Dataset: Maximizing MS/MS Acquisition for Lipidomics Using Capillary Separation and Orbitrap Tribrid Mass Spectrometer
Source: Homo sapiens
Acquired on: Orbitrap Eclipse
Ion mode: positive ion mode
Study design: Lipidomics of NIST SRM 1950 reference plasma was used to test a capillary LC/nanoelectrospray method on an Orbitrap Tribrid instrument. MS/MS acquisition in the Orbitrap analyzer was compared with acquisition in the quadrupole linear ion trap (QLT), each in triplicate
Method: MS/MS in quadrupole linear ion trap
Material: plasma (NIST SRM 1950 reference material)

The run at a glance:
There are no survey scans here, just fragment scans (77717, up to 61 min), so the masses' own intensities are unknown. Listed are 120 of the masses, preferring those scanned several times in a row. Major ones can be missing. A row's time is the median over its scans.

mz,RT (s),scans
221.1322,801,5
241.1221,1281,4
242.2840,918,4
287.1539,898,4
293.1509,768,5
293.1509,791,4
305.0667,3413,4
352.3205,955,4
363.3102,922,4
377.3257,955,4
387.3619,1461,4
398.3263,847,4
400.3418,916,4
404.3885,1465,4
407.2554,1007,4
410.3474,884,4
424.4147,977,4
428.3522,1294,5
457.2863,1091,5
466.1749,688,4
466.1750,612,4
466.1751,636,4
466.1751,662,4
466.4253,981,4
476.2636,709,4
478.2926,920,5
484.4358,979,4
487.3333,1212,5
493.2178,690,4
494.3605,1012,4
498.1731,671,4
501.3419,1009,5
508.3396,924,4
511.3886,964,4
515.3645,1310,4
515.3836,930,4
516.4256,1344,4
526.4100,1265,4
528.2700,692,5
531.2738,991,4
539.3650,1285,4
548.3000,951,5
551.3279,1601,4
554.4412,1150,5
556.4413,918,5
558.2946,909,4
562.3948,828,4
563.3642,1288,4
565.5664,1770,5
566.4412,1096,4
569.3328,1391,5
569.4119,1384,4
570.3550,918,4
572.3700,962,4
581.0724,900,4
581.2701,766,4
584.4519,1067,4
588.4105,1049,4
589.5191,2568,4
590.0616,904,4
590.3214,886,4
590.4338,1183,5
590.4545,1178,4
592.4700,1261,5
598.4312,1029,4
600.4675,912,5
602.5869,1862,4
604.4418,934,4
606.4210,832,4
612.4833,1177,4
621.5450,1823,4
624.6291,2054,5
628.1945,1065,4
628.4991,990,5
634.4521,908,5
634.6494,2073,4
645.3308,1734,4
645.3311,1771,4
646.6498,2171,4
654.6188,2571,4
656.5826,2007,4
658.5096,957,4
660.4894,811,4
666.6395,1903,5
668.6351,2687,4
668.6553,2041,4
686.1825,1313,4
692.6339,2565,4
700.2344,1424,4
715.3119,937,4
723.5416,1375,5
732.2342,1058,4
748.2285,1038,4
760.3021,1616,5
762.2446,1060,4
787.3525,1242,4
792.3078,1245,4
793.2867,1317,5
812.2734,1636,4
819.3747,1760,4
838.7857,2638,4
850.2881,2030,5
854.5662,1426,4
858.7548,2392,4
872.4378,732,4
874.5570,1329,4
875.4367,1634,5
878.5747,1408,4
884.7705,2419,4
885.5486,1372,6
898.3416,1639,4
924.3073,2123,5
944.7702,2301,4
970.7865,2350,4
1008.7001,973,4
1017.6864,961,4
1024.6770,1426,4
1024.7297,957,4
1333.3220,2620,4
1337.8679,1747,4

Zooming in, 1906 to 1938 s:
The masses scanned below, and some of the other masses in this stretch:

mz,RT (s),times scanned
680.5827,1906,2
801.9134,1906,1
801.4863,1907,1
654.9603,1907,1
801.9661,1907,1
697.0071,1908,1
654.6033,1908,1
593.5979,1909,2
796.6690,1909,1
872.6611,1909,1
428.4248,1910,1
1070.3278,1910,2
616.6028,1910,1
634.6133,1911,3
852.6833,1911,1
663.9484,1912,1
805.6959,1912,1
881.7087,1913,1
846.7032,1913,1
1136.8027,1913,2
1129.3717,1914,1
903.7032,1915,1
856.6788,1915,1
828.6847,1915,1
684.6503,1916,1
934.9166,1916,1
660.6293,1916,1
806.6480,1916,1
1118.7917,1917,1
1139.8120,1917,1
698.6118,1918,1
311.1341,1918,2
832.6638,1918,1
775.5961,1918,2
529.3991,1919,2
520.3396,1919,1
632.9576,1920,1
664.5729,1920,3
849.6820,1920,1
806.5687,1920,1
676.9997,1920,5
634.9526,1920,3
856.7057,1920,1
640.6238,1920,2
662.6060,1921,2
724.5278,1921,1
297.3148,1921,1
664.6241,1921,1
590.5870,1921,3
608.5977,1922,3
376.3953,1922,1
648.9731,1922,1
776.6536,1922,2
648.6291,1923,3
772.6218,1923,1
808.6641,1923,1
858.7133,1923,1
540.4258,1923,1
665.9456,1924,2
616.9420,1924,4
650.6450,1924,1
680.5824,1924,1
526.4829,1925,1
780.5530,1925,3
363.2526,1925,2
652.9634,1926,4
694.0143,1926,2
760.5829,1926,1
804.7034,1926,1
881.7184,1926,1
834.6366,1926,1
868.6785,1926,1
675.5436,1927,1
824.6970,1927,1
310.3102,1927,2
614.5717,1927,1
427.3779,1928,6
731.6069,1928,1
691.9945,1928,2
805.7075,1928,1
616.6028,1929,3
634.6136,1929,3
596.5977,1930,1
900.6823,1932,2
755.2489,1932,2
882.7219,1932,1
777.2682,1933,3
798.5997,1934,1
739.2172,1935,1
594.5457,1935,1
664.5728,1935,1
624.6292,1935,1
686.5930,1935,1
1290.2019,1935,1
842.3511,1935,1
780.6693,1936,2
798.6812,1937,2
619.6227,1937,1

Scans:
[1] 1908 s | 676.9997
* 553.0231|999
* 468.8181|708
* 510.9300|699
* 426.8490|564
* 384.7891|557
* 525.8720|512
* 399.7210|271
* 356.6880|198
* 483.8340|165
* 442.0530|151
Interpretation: Likely inorganic or metal-containing ion.

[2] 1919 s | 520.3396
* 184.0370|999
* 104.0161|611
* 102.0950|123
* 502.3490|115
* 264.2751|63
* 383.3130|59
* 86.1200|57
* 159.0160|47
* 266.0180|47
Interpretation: Ion C26H51NO7P+, likely [M+H]+ of C26H50NO7P; structure open. Class: Glycerophospholipids. This scan alone may not settle the call.
Peaks:
184.0370 C4H11NO5P+
383.3130 C23H43O4+

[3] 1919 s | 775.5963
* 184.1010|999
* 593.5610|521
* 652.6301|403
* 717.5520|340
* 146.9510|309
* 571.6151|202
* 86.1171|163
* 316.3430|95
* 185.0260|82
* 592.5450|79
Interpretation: Probably PC 34:2, C42H80NO8P, as [M+NH4]+.
Peaks:
571.6151 C41H79+
592.5450 C41H70NO+
593.5610 C37H73N2O3+
717.5520 C39H78N2O7P+

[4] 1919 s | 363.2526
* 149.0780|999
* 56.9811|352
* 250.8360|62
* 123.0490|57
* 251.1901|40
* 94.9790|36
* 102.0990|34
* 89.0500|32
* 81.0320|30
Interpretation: Tentative composition C22H35O4+. This scan alone may not settle the call. Much of the strong signal is not assigned to this ion.

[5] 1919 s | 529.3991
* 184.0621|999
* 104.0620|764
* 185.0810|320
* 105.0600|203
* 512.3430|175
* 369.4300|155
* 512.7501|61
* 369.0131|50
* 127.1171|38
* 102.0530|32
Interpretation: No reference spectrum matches. Candidate ion formulas, none certain: C32H53N2O4+ 0.10.

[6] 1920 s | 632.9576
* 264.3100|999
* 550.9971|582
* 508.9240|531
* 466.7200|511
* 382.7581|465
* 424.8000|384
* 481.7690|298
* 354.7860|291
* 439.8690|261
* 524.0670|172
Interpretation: Likely inorganic or metal-containing ion.

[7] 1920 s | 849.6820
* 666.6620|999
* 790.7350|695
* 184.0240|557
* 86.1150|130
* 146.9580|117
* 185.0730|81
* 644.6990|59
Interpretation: Composition C48H95N2NaO6P+; not identified further. This scan alone may not settle the call.

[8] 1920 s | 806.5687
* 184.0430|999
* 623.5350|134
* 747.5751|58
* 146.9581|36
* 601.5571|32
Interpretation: Tentative composition C46H81NO8P+.

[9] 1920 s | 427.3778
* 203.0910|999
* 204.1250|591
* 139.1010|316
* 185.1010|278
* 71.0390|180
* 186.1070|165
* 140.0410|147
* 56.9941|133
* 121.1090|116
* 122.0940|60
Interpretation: Composition C26H51O4+; not identified further. This scan alone may not settle the call. Much of the strong signal is not assigned to this ion.

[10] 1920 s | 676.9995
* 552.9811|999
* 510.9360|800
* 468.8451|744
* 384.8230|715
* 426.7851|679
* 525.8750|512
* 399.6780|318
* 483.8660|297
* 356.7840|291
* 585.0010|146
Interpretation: Likely inorganic or metal-containing ion.

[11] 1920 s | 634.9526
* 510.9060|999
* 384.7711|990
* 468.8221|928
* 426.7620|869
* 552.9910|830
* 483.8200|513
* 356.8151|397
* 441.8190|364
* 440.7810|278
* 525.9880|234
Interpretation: Likely inorganic or metal-containing ion.

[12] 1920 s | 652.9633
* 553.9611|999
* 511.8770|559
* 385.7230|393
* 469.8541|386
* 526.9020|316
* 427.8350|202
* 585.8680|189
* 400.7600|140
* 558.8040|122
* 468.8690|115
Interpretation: Likely inorganic or metal-containing ion.

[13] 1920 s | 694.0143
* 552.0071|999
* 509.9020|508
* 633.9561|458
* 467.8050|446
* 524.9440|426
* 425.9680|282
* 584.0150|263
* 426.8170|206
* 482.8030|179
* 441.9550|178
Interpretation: Likely inorganic or metal-containing ion.

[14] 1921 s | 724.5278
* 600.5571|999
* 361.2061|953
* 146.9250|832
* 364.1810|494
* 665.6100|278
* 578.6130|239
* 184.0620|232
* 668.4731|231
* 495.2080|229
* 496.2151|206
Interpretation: Tentative composition C41H75NO7P+.

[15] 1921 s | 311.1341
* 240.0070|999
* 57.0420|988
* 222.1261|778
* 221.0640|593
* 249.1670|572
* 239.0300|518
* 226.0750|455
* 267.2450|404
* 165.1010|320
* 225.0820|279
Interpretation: Likely siloxane background ion. This scan alone may not settle the call.

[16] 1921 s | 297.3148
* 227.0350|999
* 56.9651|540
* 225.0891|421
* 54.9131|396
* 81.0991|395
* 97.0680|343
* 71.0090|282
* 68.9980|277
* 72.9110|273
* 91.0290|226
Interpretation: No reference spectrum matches. Formula: undetermined.

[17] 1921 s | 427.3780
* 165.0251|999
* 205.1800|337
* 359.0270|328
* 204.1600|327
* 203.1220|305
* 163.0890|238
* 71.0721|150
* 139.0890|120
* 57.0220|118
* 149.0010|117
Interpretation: Tentative composition C26H51O4+. Much of the strong signal is not assigned to this ion.

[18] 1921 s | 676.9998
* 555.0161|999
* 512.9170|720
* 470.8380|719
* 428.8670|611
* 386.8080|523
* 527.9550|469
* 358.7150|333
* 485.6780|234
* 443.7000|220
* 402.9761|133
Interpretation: Likely inorganic or metal-containing ion.

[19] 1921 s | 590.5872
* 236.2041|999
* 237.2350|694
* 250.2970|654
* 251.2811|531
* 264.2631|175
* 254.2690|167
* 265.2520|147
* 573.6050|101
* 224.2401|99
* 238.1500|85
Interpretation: Tentative composition C39H76NO2+. Much of the strong signal is not assigned to this ion.

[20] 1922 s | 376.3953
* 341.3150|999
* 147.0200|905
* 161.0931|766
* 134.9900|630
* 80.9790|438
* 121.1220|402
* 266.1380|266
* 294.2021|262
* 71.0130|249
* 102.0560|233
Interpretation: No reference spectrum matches. Formula: undetermined.

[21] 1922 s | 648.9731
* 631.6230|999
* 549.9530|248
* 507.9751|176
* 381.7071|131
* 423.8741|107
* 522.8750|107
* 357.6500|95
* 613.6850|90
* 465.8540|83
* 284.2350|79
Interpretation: Likely inorganic or metal-containing ion.

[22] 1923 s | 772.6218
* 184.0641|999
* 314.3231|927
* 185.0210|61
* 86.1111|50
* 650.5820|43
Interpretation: Tentative composition C44H87NO7P+.
Peaks:
185.0210 C4H10O6P+
650.5820 C37H81NO5P+

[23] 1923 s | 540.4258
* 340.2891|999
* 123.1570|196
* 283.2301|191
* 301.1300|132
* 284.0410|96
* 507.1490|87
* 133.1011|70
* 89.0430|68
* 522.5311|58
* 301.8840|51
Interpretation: Tentative composition C31H58NO6+. Much of the strong signal is not assigned to this ion.

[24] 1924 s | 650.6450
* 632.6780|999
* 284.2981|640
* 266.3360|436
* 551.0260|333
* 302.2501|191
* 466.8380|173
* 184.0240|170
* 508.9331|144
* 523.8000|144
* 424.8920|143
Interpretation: Tentative composition C42H84NO3+. Much of the strong signal is not assigned to this ion.

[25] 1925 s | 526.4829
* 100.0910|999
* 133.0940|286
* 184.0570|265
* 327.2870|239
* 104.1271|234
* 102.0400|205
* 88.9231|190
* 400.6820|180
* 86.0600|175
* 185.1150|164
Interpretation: Tentative composition C32H64NO4+. Much of the strong signal is not assigned to this ion.

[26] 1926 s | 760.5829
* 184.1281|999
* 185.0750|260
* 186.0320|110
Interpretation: Composition C42H83NO8P+; not identified further. This scan alone may not settle the call. Much of the strong signal is not assigned to this ion.

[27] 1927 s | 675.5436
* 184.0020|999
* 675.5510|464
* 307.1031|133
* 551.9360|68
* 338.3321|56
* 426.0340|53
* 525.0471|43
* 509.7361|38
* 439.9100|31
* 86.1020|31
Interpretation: Tentative composition C37H76N2O6P+.

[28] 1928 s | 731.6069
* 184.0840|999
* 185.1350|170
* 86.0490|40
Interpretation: Tentative composition C41H84N2O6P+.
Peaks:
184.0840 C8H12N2O3+•

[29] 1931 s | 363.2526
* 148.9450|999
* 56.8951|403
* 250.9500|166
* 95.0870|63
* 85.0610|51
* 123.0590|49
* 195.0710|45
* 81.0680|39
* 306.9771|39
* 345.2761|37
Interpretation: Composition C22H35O4+; not identified further. This scan alone may not settle the call. Much of the strong signal is not assigned to this ion.

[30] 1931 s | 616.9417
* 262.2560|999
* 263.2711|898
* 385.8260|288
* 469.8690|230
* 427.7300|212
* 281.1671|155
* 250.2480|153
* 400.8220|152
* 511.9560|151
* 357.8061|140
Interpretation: Likely inorganic or metal-containing ion. This scan alone may not settle the call.

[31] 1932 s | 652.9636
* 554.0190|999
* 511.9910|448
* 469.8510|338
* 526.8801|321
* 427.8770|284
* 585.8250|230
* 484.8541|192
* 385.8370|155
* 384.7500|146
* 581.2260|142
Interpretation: Likely inorganic or metal-containing ion.

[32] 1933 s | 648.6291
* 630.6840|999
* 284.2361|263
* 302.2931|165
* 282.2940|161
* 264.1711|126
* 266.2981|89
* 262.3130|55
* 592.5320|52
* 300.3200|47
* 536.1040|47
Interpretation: Tentative composition C42H82NO3+. This scan alone may not settle the call.

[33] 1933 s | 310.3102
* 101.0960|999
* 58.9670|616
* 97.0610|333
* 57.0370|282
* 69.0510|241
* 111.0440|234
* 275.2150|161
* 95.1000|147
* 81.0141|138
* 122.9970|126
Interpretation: Tentative composition C20H40NO+. Much of the strong signal is not assigned to this ion.

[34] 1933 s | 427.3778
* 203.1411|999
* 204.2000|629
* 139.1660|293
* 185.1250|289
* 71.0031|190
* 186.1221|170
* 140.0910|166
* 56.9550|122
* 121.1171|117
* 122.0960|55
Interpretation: Composition C26H51O4+; not identified further. This scan alone may not settle the call. Much of the strong signal is not assigned to this ion.

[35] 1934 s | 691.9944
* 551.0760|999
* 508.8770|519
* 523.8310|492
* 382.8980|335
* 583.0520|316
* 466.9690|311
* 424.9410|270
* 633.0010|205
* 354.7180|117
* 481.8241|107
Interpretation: Likely inorganic or metal-containing ion.

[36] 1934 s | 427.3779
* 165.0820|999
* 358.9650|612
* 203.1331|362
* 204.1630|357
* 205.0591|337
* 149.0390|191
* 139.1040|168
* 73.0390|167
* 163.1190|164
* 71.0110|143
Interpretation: Composition C26H51O4+; not identified further. This scan alone may not settle the call. Much of the strong signal is not assigned to this ion.

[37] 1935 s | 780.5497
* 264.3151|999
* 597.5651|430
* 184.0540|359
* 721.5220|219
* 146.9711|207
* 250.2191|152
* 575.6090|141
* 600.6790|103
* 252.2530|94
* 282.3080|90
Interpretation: Tentative composition C42H80NNaO8P+. This scan alone may not settle the call.

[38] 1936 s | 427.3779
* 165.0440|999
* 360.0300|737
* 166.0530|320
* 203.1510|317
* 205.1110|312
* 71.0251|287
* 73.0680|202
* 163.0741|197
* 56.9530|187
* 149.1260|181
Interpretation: Composition C26H51O4+; not identified further. This scan alone may not settle the call. Much of the strong signal is not assigned to this ion.

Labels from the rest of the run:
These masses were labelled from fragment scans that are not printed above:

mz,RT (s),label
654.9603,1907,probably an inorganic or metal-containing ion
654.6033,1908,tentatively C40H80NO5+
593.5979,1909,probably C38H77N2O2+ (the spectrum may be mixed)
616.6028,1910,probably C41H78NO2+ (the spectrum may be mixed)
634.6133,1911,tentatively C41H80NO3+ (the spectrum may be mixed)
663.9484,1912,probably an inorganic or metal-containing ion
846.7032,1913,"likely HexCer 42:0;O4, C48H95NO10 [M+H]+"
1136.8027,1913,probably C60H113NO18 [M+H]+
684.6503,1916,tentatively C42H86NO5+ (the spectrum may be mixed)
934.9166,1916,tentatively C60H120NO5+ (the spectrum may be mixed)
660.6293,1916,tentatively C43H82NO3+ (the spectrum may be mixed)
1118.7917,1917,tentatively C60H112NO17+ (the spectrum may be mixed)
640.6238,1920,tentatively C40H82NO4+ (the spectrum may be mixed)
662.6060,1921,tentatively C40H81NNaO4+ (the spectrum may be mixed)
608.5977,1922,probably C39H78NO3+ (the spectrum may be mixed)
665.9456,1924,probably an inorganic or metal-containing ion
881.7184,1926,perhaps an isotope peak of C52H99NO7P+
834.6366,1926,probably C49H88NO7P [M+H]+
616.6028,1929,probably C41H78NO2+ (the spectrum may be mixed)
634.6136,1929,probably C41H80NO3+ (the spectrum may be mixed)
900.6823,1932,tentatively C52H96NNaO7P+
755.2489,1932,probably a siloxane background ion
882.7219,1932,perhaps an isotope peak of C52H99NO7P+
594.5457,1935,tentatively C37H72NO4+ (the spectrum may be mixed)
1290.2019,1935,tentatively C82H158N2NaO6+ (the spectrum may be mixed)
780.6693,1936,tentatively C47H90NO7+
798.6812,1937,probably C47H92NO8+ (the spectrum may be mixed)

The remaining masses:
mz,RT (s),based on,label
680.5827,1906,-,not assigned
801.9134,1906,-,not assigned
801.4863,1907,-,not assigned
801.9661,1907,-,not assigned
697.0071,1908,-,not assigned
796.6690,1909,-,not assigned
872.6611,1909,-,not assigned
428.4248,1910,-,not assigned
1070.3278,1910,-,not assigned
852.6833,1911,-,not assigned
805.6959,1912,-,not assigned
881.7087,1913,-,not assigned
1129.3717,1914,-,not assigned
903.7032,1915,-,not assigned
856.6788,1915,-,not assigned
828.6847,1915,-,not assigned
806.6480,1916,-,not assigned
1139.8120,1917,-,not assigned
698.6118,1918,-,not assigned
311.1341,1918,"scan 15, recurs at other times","probably a siloxane background ion (perhaps background, or a peak's tail)"
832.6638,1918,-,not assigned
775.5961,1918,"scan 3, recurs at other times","likely PC 34:2, C42H80NO8P [M+NH4]+ (perhaps background, or a peak's tail)"
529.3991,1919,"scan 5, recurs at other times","not assigned (perhaps background, or a peak's tail)"
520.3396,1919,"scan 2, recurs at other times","probably C26H50NO7P [M+H]+ (perhaps background, or a peak's tail)"
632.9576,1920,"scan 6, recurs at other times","probably an inorganic or metal-containing ion (perhaps background, or a peak's tail)"
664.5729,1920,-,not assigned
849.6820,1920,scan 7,probably C48H95N2NaO6P+
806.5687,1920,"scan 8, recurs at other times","tentatively C46H81NO8P+ (perhaps background, or a peak's tail)"
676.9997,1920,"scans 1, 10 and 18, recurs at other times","probably an inorganic or metal-containing ion (perhaps background, or a peak's tail)"
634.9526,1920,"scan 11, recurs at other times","probably an inorganic or metal-containing ion (perhaps background, or a peak's tail)"
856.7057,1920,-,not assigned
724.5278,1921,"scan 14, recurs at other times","tentatively C41H75NO7P+ (perhaps background, or a peak's tail)"
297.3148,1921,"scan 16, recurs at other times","not assigned (perhaps background, or a peak's tail)"
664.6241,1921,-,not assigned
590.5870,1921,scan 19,tentatively C39H76NO2+ (the spectrum may be mixed)
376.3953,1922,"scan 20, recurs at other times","not assigned (perhaps background, or a peak's tail)"
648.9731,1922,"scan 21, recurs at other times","probably an inorganic or metal-containing ion (perhaps background, or a peak's tail)"
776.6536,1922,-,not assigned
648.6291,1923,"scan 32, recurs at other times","tentatively C42H82NO3+ (perhaps background, or a peak's tail)"
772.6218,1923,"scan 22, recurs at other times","tentatively C44H87NO7P+ (perhaps background, or a peak's tail)"
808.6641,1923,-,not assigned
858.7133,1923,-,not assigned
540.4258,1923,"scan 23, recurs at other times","tentatively C31H58NO6+ (the spectrum may be mixed) (perhaps background, or a peak's tail)"
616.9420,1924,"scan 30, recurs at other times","probably an inorganic or metal-containing ion (perhaps background, or a peak's tail)"
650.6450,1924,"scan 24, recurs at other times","tentatively C42H84NO3+ (the spectrum may be mixed) (perhaps background, or a peak's tail)"
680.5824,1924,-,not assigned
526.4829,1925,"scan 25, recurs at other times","tentatively C32H64NO4+ (the spectrum may be mixed) (perhaps background, or a peak's tail)"
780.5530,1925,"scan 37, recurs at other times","tentatively C42H80NNaO8P+ (perhaps background, or a peak's tail)"
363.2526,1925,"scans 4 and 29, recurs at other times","tentatively C22H35O4+ (the spectrum may be mixed) (perhaps background, or a peak's tail)"
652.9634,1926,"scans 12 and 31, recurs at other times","probably an inorganic or metal-containing ion (perhaps background, or a peak's tail)"
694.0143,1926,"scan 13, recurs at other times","probably an inorganic or metal-containing ion (perhaps background, or a peak's tail)"
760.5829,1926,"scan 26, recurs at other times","probably C42H83NO8P+ (the spectrum may be mixed) (perhaps background, or a peak's tail)"
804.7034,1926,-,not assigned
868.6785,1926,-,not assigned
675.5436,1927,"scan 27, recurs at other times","tentatively C37H76N2O6P+ (perhaps background, or a peak's tail)"
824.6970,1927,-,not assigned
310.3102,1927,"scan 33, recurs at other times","tentatively C20H40NO+ (the spectrum may be mixed) (perhaps background, or a peak's tail)"
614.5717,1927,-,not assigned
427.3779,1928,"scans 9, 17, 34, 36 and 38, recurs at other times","probably C26H51O4+ (the spectrum may be mixed) (perhaps background, or a peak's tail)"
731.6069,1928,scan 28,tentatively C41H84N2O6P+
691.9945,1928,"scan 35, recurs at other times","probably an inorganic or metal-containing ion (perhaps background, or a peak's tail)"
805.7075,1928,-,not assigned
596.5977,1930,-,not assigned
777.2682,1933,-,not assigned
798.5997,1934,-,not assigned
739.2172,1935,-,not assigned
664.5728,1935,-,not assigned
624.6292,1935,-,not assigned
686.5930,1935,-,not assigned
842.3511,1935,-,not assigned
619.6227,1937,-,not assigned